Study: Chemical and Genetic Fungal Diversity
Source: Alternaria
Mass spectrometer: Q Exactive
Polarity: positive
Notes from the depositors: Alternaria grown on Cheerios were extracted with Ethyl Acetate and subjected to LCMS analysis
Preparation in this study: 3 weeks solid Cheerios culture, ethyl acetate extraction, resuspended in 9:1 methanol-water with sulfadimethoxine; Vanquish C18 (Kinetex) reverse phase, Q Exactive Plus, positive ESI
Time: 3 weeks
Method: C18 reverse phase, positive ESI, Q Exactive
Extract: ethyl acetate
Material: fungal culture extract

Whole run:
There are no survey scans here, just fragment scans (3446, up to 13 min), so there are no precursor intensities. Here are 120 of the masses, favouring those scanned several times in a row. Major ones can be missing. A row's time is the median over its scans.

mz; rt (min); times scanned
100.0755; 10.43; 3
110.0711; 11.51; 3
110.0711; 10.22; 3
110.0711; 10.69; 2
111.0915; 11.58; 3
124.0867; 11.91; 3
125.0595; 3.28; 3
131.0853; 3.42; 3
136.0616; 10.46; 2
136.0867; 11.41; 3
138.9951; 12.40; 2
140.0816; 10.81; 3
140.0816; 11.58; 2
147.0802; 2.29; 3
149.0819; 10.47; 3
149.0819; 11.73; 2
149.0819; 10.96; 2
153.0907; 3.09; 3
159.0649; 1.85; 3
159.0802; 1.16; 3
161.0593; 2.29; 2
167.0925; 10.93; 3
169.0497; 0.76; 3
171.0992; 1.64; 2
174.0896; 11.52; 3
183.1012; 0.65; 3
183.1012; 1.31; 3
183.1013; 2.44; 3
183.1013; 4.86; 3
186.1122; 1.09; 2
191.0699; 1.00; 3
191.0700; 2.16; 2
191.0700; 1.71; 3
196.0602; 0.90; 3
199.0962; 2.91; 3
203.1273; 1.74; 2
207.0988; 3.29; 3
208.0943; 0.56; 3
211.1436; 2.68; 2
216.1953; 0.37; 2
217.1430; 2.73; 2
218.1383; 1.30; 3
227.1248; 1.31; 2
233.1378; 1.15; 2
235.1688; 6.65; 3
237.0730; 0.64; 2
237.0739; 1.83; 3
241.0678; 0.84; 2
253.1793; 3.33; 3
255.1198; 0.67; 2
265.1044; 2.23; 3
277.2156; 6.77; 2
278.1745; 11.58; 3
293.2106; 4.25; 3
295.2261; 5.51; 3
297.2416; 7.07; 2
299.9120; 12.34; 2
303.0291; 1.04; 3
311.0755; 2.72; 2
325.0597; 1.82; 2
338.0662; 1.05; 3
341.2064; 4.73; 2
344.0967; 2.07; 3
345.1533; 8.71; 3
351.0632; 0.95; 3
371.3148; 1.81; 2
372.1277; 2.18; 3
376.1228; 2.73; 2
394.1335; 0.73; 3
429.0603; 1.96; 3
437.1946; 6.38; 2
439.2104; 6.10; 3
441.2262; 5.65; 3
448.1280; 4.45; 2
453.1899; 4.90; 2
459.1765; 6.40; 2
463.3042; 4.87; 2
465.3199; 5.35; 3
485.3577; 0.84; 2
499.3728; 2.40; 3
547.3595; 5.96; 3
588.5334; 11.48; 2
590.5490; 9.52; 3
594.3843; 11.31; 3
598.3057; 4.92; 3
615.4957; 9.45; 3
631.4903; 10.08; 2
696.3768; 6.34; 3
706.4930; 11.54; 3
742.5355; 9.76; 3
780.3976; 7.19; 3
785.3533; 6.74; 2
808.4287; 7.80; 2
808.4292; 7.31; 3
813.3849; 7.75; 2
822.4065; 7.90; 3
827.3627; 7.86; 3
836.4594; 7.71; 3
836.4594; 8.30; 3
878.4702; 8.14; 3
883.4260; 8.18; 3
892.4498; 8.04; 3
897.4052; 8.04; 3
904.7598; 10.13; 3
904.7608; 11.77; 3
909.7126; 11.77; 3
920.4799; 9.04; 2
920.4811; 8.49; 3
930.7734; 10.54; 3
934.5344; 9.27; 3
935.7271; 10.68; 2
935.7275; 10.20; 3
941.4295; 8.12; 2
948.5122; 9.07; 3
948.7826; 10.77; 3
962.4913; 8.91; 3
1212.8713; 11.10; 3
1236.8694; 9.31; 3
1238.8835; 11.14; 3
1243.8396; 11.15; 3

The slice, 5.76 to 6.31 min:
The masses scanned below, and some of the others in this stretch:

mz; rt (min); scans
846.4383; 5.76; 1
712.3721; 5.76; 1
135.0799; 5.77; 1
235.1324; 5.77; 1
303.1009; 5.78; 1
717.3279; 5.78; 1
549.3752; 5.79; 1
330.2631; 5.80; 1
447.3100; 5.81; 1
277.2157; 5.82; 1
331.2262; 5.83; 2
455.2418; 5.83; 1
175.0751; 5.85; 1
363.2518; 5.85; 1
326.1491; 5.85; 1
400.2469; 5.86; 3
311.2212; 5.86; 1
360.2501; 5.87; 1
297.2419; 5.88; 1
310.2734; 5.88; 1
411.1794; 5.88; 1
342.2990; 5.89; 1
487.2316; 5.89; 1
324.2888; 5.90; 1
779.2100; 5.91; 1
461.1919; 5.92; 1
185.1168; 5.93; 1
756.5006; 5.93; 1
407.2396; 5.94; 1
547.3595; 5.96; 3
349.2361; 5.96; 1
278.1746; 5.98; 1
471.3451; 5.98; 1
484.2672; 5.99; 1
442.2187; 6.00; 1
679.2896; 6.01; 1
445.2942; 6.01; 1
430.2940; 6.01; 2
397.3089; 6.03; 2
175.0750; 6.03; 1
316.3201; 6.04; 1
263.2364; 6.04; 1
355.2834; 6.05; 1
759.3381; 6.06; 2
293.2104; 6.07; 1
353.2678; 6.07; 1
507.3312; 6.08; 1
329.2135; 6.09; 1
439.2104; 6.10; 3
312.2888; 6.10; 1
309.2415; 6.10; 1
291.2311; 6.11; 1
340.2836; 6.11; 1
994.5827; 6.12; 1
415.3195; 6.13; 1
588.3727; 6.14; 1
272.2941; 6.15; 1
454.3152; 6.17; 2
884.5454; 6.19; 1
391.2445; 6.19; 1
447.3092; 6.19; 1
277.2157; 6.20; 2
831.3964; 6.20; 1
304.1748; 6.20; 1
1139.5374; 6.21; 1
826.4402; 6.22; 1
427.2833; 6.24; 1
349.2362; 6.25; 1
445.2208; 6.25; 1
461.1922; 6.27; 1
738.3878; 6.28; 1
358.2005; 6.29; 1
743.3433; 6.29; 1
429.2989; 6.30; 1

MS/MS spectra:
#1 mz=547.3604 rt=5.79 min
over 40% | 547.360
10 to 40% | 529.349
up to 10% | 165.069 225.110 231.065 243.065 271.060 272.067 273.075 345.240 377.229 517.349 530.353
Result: Ion C30H52NaO7+, likely [M+Na]+ of C30H52O7; structure open. Estimated probability 0.97. Likely class: Prenol lipids.
Peaks:
  517.349 C29H50NaO6+ loss of CH2O
  529.349 C30H50NaO6+ loss of H2O
  547.360 precursor

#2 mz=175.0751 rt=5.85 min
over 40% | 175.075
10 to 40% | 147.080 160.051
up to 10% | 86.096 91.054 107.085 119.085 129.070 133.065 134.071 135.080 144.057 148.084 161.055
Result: Ion formula C11H11O2+; adduct and structure open. Estimated probability 1.00.
Peaks:
  91.054 C7H7+ loss of C4H4O2
  119.085 C9H11+ loss of C2O2
  147.080 C10H11O+ loss of CO
  160.051 C10H8O2+•
  175.075 precursor
Structure candidates for C11H10O2 [M+H]+, most likely first:
  4-Methoxy-1-naphthol, COc1ccc(O)c2ccccc12, p=37%
  8-Methoxynaphthalene-1-ol, COc1cccc2cccc(O)c12, p=6%
  5-methoxynaphthalen-1-ol, COc1cccc2c(O)cccc12, p=6%
  not listed, p=51%

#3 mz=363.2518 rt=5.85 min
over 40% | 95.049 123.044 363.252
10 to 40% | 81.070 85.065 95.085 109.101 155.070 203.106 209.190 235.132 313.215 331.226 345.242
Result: Ion formula C22H35O4+; adduct and structure open. Estimated probability 1.00. Likely class: Prenol lipids.
Peaks:
  81.070 C6H9+
  85.065 C5H9O+
  95.049 C6H7O+
  95.085 C7H11+
  109.101 C8H13+
  123.044 C7H7O2+
  155.070 C8H11O3+
  203.106 C13H15O2+
  209.190 C14H25O+
  235.132 C14H19O3+
  313.215 C21H29O2+
  331.226 C21H31O3+ loss of CH4O
  345.242 C22H33O3+ loss of H2O
  363.252 precursor

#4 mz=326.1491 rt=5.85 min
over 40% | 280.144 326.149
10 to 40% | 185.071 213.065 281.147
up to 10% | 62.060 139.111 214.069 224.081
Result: Ion C18H20N3O3+, likely [M+H]+ of C18H19N3O3; structure open. Estimated probability 0.98.
Peaks:
  185.071 C11H9N2O+
  213.065 C12H9N2O2+
  280.144 C17H18N3O+ loss of CH2O2
  326.149 precursor
Structure candidates for C18H19N3O3 [M+H]+, most likely first:
  CCC(C)C(NC(=O)c1cc2c(cn1)[nH]c1ccccc12)C(=O)O, p=5%
  CC(C)CC(NC(=O)c1nccc2c1[nH]c1ccccc12)C(=O)O (in silico), p=4%
  CC(C)CC(NC(=O)c1cc2c(cn1)[nH]c1ccccc12)C(=O)O, p=3%
  not listed, p=88%

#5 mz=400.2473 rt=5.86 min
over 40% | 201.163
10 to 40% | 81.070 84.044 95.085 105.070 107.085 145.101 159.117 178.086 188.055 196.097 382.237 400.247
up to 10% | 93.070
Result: [M+H]+ of C24H33NO4. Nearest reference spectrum Altersetin, CC=CC=CC1C=CC2CC(C)CCC2C1(C)C(O)=C1C(=O)C(C(C)O)N=C1O; the fit is partial, so an isomer is as likely. Ambiguous: CC=CC=CC1C=CC2CC(C)CCC2C1(C)C(=O)c1c(O)[nH]c(C(C)O)c1O fits too. (Organoheterocyclic compounds > Pyrrolines).
Peaks:
  81.070 C6H9+
  84.044 C4H6NO+
  93.070 C7H9+
  95.085 C7H11+
  105.070 C8H9+
  107.085 C8H11+
  145.101 C11H13+
  159.117 C12H15+
  178.086 C10H12NO2+
  196.097 C10H14NO3+
  201.163 C15H21+
  382.237 C24H32NO3+ loss of H2O
  400.247 precursor

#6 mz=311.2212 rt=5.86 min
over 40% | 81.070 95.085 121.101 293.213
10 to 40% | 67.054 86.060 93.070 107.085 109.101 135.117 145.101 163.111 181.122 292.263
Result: Ion formula C18H31O4+; adduct and structure open. Estimated probability 1.00.
Peaks:
  67.054 C5H7+
  81.070 C6H9+
  93.070 C7H9+
  95.085 C7H11+
  107.085 C8H11+
  109.101 C8H13+
  121.101 C9H13+
  135.117 C10H15+
  145.101 C11H13+
  163.111 C11H15O+
  181.122 C11H17O2+

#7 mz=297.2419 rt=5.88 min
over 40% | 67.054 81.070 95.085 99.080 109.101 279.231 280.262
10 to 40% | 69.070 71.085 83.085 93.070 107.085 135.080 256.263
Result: Ion formula C18H33O3+; adduct and structure open. Estimated probability 1.00.
Peaks:
  67.054 C5H7+
  69.070 C5H9+
  71.085 C5H11+
  81.070 C6H9+
  83.085 C6H11+
  93.070 C7H9+
  95.085 C7H11+
  99.080 C6H11O+
  107.085 C8H11+
  109.101 C8H13+
  135.080 C9H11O+
  279.231 C18H31O2+ loss of H2O

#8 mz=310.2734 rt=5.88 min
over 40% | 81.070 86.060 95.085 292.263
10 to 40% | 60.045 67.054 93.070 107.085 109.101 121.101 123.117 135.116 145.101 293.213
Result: Ion formula C19H36NO2+; adduct and structure open. Estimated probability 1.00.
Peaks:
  60.045 C2H6NO+
  67.054 C5H7+
  81.070 C6H9+
  86.060 C4H8NO+
  93.070 C7H9+
  95.085 C7H11+
  107.085 C8H11+
  109.101 C8H13+
  121.101 C9H13+
  123.117 C9H15+
  135.116 C10H15+
  145.101 C11H13+
  292.263 C19H34NO+ loss of H2O

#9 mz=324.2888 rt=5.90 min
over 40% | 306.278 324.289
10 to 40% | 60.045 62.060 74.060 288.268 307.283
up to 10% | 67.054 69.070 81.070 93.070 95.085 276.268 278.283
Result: Ion formula C20H38NO2+; adduct and structure open. Estimated probability 1.00.
Peaks:
  60.045 C2H6NO+
  62.060 C2H8NO+
  67.054 C5H7+
  69.070 C5H9+
  74.060 C3H8NO+
  81.070 C6H9+
  93.070 C7H9+
  95.085 C7H11+
  276.268 C19H34N+ loss of CH4O2
  278.283 C19H36N+ loss of CH2O2
  288.268 C20H34N+ loss of 2 H2O
  306.278 C20H36NO+ loss of H2O
  324.289 precursor

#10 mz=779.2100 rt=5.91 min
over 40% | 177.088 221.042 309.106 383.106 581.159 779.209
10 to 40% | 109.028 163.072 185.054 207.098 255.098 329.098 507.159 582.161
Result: Fragments with one fitting formula: 109.028 C6H5O2+.

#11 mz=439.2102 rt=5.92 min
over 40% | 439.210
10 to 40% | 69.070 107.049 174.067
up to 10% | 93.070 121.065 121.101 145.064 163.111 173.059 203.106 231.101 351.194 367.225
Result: Ion formula C26H31O6+; adduct and structure open. Estimated probability 0.97.
Peaks:
  69.070 C5H9+
  93.070 C7H9+
  107.049 C7H7O+
  121.065 C8H9O+
  121.101 C9H13+
  145.064 C10H9O+
  163.111 C11H15O+
  173.059 C11H9O2+
  174.067 C11H10O2+•
  203.106 C13H15O2+
  231.101 C14H15O3+
  351.194 C23H27O3+ loss of C3H4O3
  367.225 C24H31O3+ loss of C2O3
  439.210 precursor

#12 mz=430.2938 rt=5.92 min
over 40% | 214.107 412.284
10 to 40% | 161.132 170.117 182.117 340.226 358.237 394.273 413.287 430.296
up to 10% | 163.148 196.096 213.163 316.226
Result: C26H39NO4, [M+H]+, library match (level 2). SMILES CCC(C)c1c(O)c(C(=O)C2C3C(C)CC(C)CC3C=CC2C2(C)OC2C)c(O)n1C.
Peaks:
  161.132 C12H17+
  163.148 C12H19+
  170.117 C9H16NO2+ (*c1c(O)c(C(C)CC)n(C)c1O)
  182.117 C10H16NO2+
  196.096 C10H14NO3+ (*C(=O)c1c(O)c(C(C)CC)n(C)c1O)
  213.163 C16H21+
  214.107 C10H16NO4+
  316.226 C20H30NO2+
  340.226 C22H30NO2+ loss of C4H10O2
  358.237 C22H32NO3+ (*C1C=CC2CC(C)CC(C)C2C1C(=O)c1c(O)c(C(C)CC)n(C)c1O)
  394.273 C26H36NO2+ loss of 2 H2O
  412.284 C26H38NO3+ loss of H2O
  430.296 precursor

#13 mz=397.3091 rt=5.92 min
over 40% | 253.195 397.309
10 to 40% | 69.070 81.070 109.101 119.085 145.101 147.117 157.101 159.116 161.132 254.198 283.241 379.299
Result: Ion formula C27H41O2+; adduct and structure open. Estimated probability 1.00.
Peaks:
  69.070 C5H9+
  81.070 C6H9+
  109.101 C8H13+
  119.085 C9H11+
  145.101 C11H13+
  147.117 C11H15+
  157.101 C12H13+
  159.116 C12H15+
  161.132 C12H17+
  253.195 C19H25+
  283.241 C21H31+
  379.299 C27H39O+ loss of H2O
  397.309 precursor

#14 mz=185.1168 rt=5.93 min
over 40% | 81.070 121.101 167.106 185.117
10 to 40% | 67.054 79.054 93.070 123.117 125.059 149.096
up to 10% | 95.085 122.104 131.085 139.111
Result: Ion C10H17O3+, likely [M+H]+ of C10H16O3; structure open. Estimated probability 0.94.
Peaks:
  67.054 C5H7+
  79.054 C6H7+
  81.070 C6H9+
  93.070 C7H9+ loss of C3H8O3
  95.085 C7H11+ loss of C3H6O3
  121.101 C9H13+ loss of CH2O2 + H2O
  123.117 C9H15+ loss of CH2O3
  125.059 C7H9O2+ loss of C3H8O
  131.085 C10H11+ loss of 3 H2O
  139.111 C9H15O+ loss of CH2O2
  149.096 C10H13O+ loss of 2 H2O
  167.106 C10H15O2+ loss of H2O
  185.117 precursor

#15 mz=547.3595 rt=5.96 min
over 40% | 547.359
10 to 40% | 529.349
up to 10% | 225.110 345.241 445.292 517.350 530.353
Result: Ion C30H52NaO7+, likely [M+Na]+ of C30H52O7; structure open. Estimated probability 0.99. Likely class: Prenol lipids.
Peaks:
  445.292 C25H42NaO5+
  517.350 C29H50NaO6+ loss of CH2O
  529.349 C30H50NaO6+ loss of H2O
  547.359 precursor

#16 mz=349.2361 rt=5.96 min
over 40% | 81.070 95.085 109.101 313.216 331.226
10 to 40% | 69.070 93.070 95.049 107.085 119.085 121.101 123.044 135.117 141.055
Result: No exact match. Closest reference: FA 18:2;O3 ([M+H-2H2O]+ 293.2111), shifted by +56.0262 (+C3H4O). Ion formula C21H33O4+. The scaffold is a hypothesis.
Peaks:
  69.070 C5H9+
  81.070 C6H9+
  93.070 C7H9+
  95.049 C6H7O+
  95.085 C7H11+
  107.085 C8H11+
  109.101 C8H13+
  119.085 C9H11+
  121.101 C9H13+
  135.117 C10H15+
  313.216 C21H29O2+ loss of 2 H2O
  331.226 C21H31O3+ loss of H2O

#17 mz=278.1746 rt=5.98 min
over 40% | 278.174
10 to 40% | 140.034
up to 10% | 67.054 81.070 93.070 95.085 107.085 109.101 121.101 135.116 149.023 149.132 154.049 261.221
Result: Ion C16H24NO3+, likely [M+H]+ of C16H23NO3; structure open. Estimated probability 0.97.
Peaks:
  67.054 C5H7+
  81.070 C6H9+
  93.070 C7H9+
  95.085 C7H11+
  107.085 C8H11+
  109.101 C8H13+
  121.101 C9H13+
  135.116 C10H15+
  140.034 C6H6NO3+
  149.023 C8H5O3+
  149.132 C11H17+
  154.049 C7H8NO3+
  278.174 precursor
Structure candidates for C16H23NO3 [M+H]+, most likely first:
  Cordypyridone B, C=CC1(C)CC(C)CC(C)C1c1c(O)ccn(O)c1=O, p=17%
  CC1CC(C)C2c3c(ccn(O)c3=O)OC(C)C2(C)C1, p=8%
  Asperpyridone A, COn1ccc2c(c1=O)C1C(C)CC(C)CC1C(C)O2, p=4%
  Hypocrellutin A, CC1CC(C)C2c3c(ccn(O)c3=O)OC(C)(C1)C2C, p=4%
  Methyl pyridoxatin, C=CC1CC(C)CC(C)C1c1c(O)ccn(OC)c1=O, p=3%
  not listed, p=64%

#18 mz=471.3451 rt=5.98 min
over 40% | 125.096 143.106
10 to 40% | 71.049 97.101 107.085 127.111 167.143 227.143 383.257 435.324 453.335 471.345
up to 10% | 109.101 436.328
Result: Ion formula C30H47O4+; adduct and structure open. Estimated probability 1.00.
Peaks:
  71.049 C4H7O+
  97.101 C7H13+
  107.085 C8H11+
  109.101 C8H13+
  125.096 C8H13O+
  127.111 C8H15O+
  143.106 C8H15O2+
  167.143 C11H19O+
  227.143 C16H19O+
  383.257 C25H35O3+ loss of C5H12O
  435.324 C30H43O2+ loss of 2 H2O
  453.335 C30H45O3+ loss of H2O
  471.345 precursor

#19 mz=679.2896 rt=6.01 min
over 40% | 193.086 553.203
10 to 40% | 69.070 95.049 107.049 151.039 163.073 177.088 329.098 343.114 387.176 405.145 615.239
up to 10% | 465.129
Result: Fragments with one fitting formula: 107.049 C7H7O+, 95.049 C6H7O+, 69.070 C5H9+.

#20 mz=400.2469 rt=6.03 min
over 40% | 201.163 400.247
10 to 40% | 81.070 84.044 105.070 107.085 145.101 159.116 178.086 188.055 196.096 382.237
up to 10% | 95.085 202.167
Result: Neutral formula C24H33NO4 ([M+H]+); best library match Altersetin, SMILES CC=CC=CC1C=CC2CC(C)CCC2C1(C)C(O)=C1C(=O)C(C(C)O)N=C1O. The spectrum does not separate it from CC=CC=CC1C=CC2CC(C)CCC2C1(C)C(=O)c1c(O)[nH]c(C(C)O)c1O. (Organoheterocyclic compounds > Pyrrolines).
Peaks:
  81.070 C6H9+
  84.044 C4H6NO+
  95.085 C7H11+
  105.070 C8H9+
  107.085 C8H11+
  145.101 C11H13+
  159.116 C12H15+
  178.086 C10H12NO2+
  196.096 C10H14NO3+
  201.163 C15H21+
  382.237 C24H32NO3+ loss of H2O
  400.247 precursor

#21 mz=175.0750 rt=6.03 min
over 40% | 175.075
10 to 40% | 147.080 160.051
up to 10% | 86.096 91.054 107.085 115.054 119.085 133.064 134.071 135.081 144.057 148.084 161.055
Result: Ion formula C11H11O2+; adduct and structure open. Estimated probability 1.00.
Peaks:
  91.054 C7H7+ loss of C4H4O2
  147.080 C10H11O+ loss of CO
  160.051 C10H8O2+•
  175.075 precursor

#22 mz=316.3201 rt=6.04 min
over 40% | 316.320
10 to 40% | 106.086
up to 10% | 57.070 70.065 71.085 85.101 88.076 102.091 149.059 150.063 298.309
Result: Ion formula C19H42NO2+; adduct and structure open. Estimated probability 1.00.
Peaks:
  57.070 C4H9+
  71.085 C5H11+
  85.101 C6H13+
  316.320 precursor

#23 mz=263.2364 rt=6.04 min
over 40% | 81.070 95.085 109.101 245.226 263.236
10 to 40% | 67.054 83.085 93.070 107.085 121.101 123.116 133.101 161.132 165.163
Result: Ion formula C18H31O+; adduct and structure open. Estimated probability 1.00. Likely class: Fatty Acyls.
Peaks:
  67.054 C5H7+
  81.070 C6H9+
  83.085 C6H11+
  93.070 C7H9+
  95.085 C7H11+
  107.085 C8H11+
  109.101 C8H13+
  121.101 C9H13+
  123.116 C9H15+
  133.101 C10H13+
  161.132 C12H17+
  165.163 C12H21+ loss of C6H10O
  245.226 C18H29+ loss of H2O
  263.236 precursor

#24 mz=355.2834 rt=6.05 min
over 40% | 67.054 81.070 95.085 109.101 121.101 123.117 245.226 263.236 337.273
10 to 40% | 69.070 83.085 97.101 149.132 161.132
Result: Ion formula C21H39O4+; adduct and structure open. Estimated probability 1.00.
Peaks:
  67.054 C5H7+
  69.070 C5H9+
  81.070 C6H9+
  83.085 C6H11+
  95.085 C7H11+
  97.101 C7H13+
  109.101 C8H13+
  121.101 C9H13+
  123.117 C9H15+
  149.132 C11H17+
  161.132 C12H17+
  245.226 C18H29+
  263.236 C18H31O+ loss of C3H8O3
  337.273 C21H37O3+ loss of H2O

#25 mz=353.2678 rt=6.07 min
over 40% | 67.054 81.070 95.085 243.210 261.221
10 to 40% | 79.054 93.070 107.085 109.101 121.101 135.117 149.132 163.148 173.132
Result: Lipid MG 18:3 (C21H36O4, [M+H]+); chains and positions are not fixed. Estimated probability 0.93.
Peaks:
  67.054 C5H7+
  79.054 C6H7+
  81.070 C6H9+
  93.070 C7H9+
  95.085 C7H11+
  107.085 C8H11+
  109.101 C8H13+
  121.101 C9H13+
  135.117 C10H15+
  149.132 C11H17+
  163.148 C12H19+
  173.132 C13H17+
  243.210 C18H27+
  261.221 C18H29O+ loss of C3H8O3

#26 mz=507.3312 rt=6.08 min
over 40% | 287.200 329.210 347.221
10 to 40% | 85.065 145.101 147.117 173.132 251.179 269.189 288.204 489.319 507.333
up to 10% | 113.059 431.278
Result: Ion C29H47O7+, likely [M+H]+ of C29H46O7; structure open. Estimated probability 0.99.
Peaks:
  85.065 C5H9O+
  113.059 C6H9O2+
  145.101 C11H13+
  147.117 C11H15+
  173.132 C13H17+
  251.179 C19H23+
  269.189 C19H25O+
  287.200 C19H27O2+
  329.210 C21H29O3+
  347.221 C21H31O4+
  431.278 C26H39O5+ loss of C3H8O2
  489.319 C29H45O6+ loss of H2O
  507.333 precursor

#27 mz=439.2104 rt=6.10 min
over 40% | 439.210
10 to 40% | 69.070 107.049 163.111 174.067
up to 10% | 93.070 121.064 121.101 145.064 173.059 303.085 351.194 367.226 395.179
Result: Ion formula C26H31O6+; adduct and structure open. Estimated probability 0.97.
Peaks:
  69.070 C5H9+
  93.070 C7H9+
  107.049 C7H7O+
  121.064 C8H9O+
  121.101 C9H13+
  145.064 C10H9O+
  163.111 C11H15O+
  173.059 C11H9O2+
  174.067 C11H10O2+•
  303.085 C16H15O6+
  351.194 C23H27O3+ loss of C3H4O3
  367.226 C24H31O3+ loss of C2O3
  439.210 precursor

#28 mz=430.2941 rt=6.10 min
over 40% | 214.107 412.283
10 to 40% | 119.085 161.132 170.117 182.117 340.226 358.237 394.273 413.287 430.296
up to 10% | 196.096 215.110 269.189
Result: C26H39NO4, [M+H]+, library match (level 2). SMILES CCC(C)c1c(O)c(C(=O)C2C3C(C)CC(C)CC3C=CC2C2(C)OC2C)c(O)n1C.
Peaks:
  119.085 C9H11+
  161.132 C12H17+
  170.117 C9H16NO2+ (*c1c(O)c(C(C)CC)n(C)c1O)
  182.117 C10H16NO2+
  196.096 C10H14NO3+ (*C(=O)c1c(O)c(C(C)CC)n(C)c1O)
  214.107 C10H16NO4+
  340.226 C22H30NO2+ loss of C4H10O2
  358.237 C22H32NO3+ (*C1C=CC2CC(C)CC(C)C2C1C(=O)c1c(O)c(C(C)CC)n(C)c1O)
  394.273 C26H36NO2+ loss of 2 H2O
  412.283 C26H38NO3+ loss of H2O
  430.296 precursor

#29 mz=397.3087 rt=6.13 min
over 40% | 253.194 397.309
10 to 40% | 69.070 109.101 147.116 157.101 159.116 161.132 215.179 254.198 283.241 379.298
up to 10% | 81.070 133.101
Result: Ion formula C27H41O2+; adduct and structure open. Estimated probability 1.00.
Peaks:
  69.070 C5H9+
  81.070 C6H9+
  109.101 C8H13+
  133.101 C10H13+
  147.116 C11H15+
  157.101 C12H13+
  159.116 C12H15+
  161.132 C12H17+
  215.179 C16H23+
  253.194 C19H25+
  283.241 C21H31+
  379.298 C27H39O+ loss of H2O
  397.309 precursor

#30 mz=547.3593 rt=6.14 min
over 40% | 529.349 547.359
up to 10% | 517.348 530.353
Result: Ion C30H52NaO7+, likely [M+Na]+ of C30H52O7; structure open. Estimated probability 0.99. Likely class: Prenol lipids.
Peaks:
  517.348 C29H50NaO6+ loss of CH2O
  529.349 C30H50NaO6+ loss of H2O
  547.359 precursor

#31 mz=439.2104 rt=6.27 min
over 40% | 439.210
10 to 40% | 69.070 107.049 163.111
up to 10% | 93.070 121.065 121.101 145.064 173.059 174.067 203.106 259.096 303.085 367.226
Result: Ion formula C26H31O6+; adduct and structure open. Estimated probability 0.97.
Peaks:
  69.070 C5H9+
  93.070 C7H9+
  107.049 C7H7O+
  121.065 C8H9O+
  121.101 C9H13+
  145.064 C10H9O+
  163.111 C11H15O+
  173.059 C11H9O2+
  174.067 C11H10O2+•
  203.106 C13H15O2+
  259.096 C15H15O4+
  303.085 C16H15O6+
  367.226 C24H31O3+ loss of C2O3
  439.210 precursor

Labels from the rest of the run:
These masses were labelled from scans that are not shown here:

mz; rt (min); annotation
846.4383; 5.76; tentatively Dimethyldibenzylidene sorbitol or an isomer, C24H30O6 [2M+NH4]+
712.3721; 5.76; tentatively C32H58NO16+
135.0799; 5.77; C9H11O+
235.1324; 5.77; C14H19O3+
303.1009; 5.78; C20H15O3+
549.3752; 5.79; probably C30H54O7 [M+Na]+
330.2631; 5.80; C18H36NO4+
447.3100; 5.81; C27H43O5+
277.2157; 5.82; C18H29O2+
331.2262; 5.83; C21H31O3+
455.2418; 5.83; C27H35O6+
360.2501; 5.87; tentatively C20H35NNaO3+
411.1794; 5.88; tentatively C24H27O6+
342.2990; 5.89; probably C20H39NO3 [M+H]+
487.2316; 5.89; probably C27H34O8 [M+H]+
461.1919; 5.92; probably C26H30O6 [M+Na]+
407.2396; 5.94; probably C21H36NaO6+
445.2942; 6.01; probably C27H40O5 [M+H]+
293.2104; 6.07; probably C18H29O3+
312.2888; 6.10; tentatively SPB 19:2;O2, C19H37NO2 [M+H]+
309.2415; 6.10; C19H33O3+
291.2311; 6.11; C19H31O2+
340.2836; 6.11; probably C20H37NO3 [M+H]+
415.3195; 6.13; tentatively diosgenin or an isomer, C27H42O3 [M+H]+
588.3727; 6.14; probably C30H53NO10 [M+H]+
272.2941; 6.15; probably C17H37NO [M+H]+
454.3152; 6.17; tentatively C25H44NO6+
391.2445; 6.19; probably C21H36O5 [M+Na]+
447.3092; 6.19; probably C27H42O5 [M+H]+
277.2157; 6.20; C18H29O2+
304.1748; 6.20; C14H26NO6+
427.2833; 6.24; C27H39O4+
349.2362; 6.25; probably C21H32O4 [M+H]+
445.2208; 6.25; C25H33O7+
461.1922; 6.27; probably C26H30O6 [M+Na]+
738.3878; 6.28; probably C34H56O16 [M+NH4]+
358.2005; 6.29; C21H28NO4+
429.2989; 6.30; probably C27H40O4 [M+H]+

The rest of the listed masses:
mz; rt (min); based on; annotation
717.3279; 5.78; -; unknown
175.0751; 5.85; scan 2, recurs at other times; C11H11O2+ (perhaps background, or a peak's tail)
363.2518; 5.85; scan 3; C22H35O4+
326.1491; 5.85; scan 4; probably C18H19N3O3 [M+H]+
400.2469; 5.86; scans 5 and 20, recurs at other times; putatively Altersetin or an isomer, C24H33NO4 [M+H]+ (perhaps background, or a peak's tail)
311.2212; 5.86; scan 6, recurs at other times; C18H31O4+ (perhaps background, or a peak's tail)
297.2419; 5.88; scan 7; C18H33O3+
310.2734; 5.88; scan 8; C19H36NO2+
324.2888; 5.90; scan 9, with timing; probably [M+H-H2O]+ of the molecule that gives 342.2990 (C20H39NO3)
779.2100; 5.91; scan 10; unknown
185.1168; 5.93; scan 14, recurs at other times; probably C10H16O3 [M+H]+ (perhaps background, or a peak's tail)
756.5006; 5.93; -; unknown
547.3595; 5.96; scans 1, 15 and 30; probably C30H52O7 [M+Na]+
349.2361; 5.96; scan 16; C21H33O4+
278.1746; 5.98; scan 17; probably C16H23NO3 [M+H]+
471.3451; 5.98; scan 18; C30H47O4+
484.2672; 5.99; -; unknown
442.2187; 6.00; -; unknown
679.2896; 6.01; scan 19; unknown
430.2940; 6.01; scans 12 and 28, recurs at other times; putatively CCC(C)c1c(O)c(C(=O)C2C3C(C)CC(C)CC3C=CC2C2(C)OC2C)c(O)n1C, C26H39NO4 [M+H]+ (perhaps background, or a peak's tail)
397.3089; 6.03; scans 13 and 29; C27H41O2+
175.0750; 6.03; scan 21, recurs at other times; C11H11O2+ (perhaps background, or a peak's tail)
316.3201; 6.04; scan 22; C19H42NO2+
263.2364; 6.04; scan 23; C18H31O+
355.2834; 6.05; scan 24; C21H39O4+
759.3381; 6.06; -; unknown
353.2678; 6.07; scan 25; MG 18:3, C21H36O4 [M+H]+
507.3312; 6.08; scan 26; probably C29H46O7 [M+H]+
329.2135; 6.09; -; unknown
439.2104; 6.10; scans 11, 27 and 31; C26H31O6+
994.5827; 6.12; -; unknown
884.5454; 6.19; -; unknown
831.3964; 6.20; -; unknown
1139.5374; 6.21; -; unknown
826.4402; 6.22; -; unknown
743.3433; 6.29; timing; probably [M+Na]+ of the molecule that gives 738.3878 (C34H56O16)

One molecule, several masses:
- At 5.89 min, 2 masses probably come from one molecule, C20H39NO3: 342.2990 [M+H]+ and 324.2888 [M+H-H2O]+.
- At 6.28 min, 2 masses probably come from one molecule, C34H56O16: 738.3878 [M+NH4]+ and 743.3433 [M+Na]+.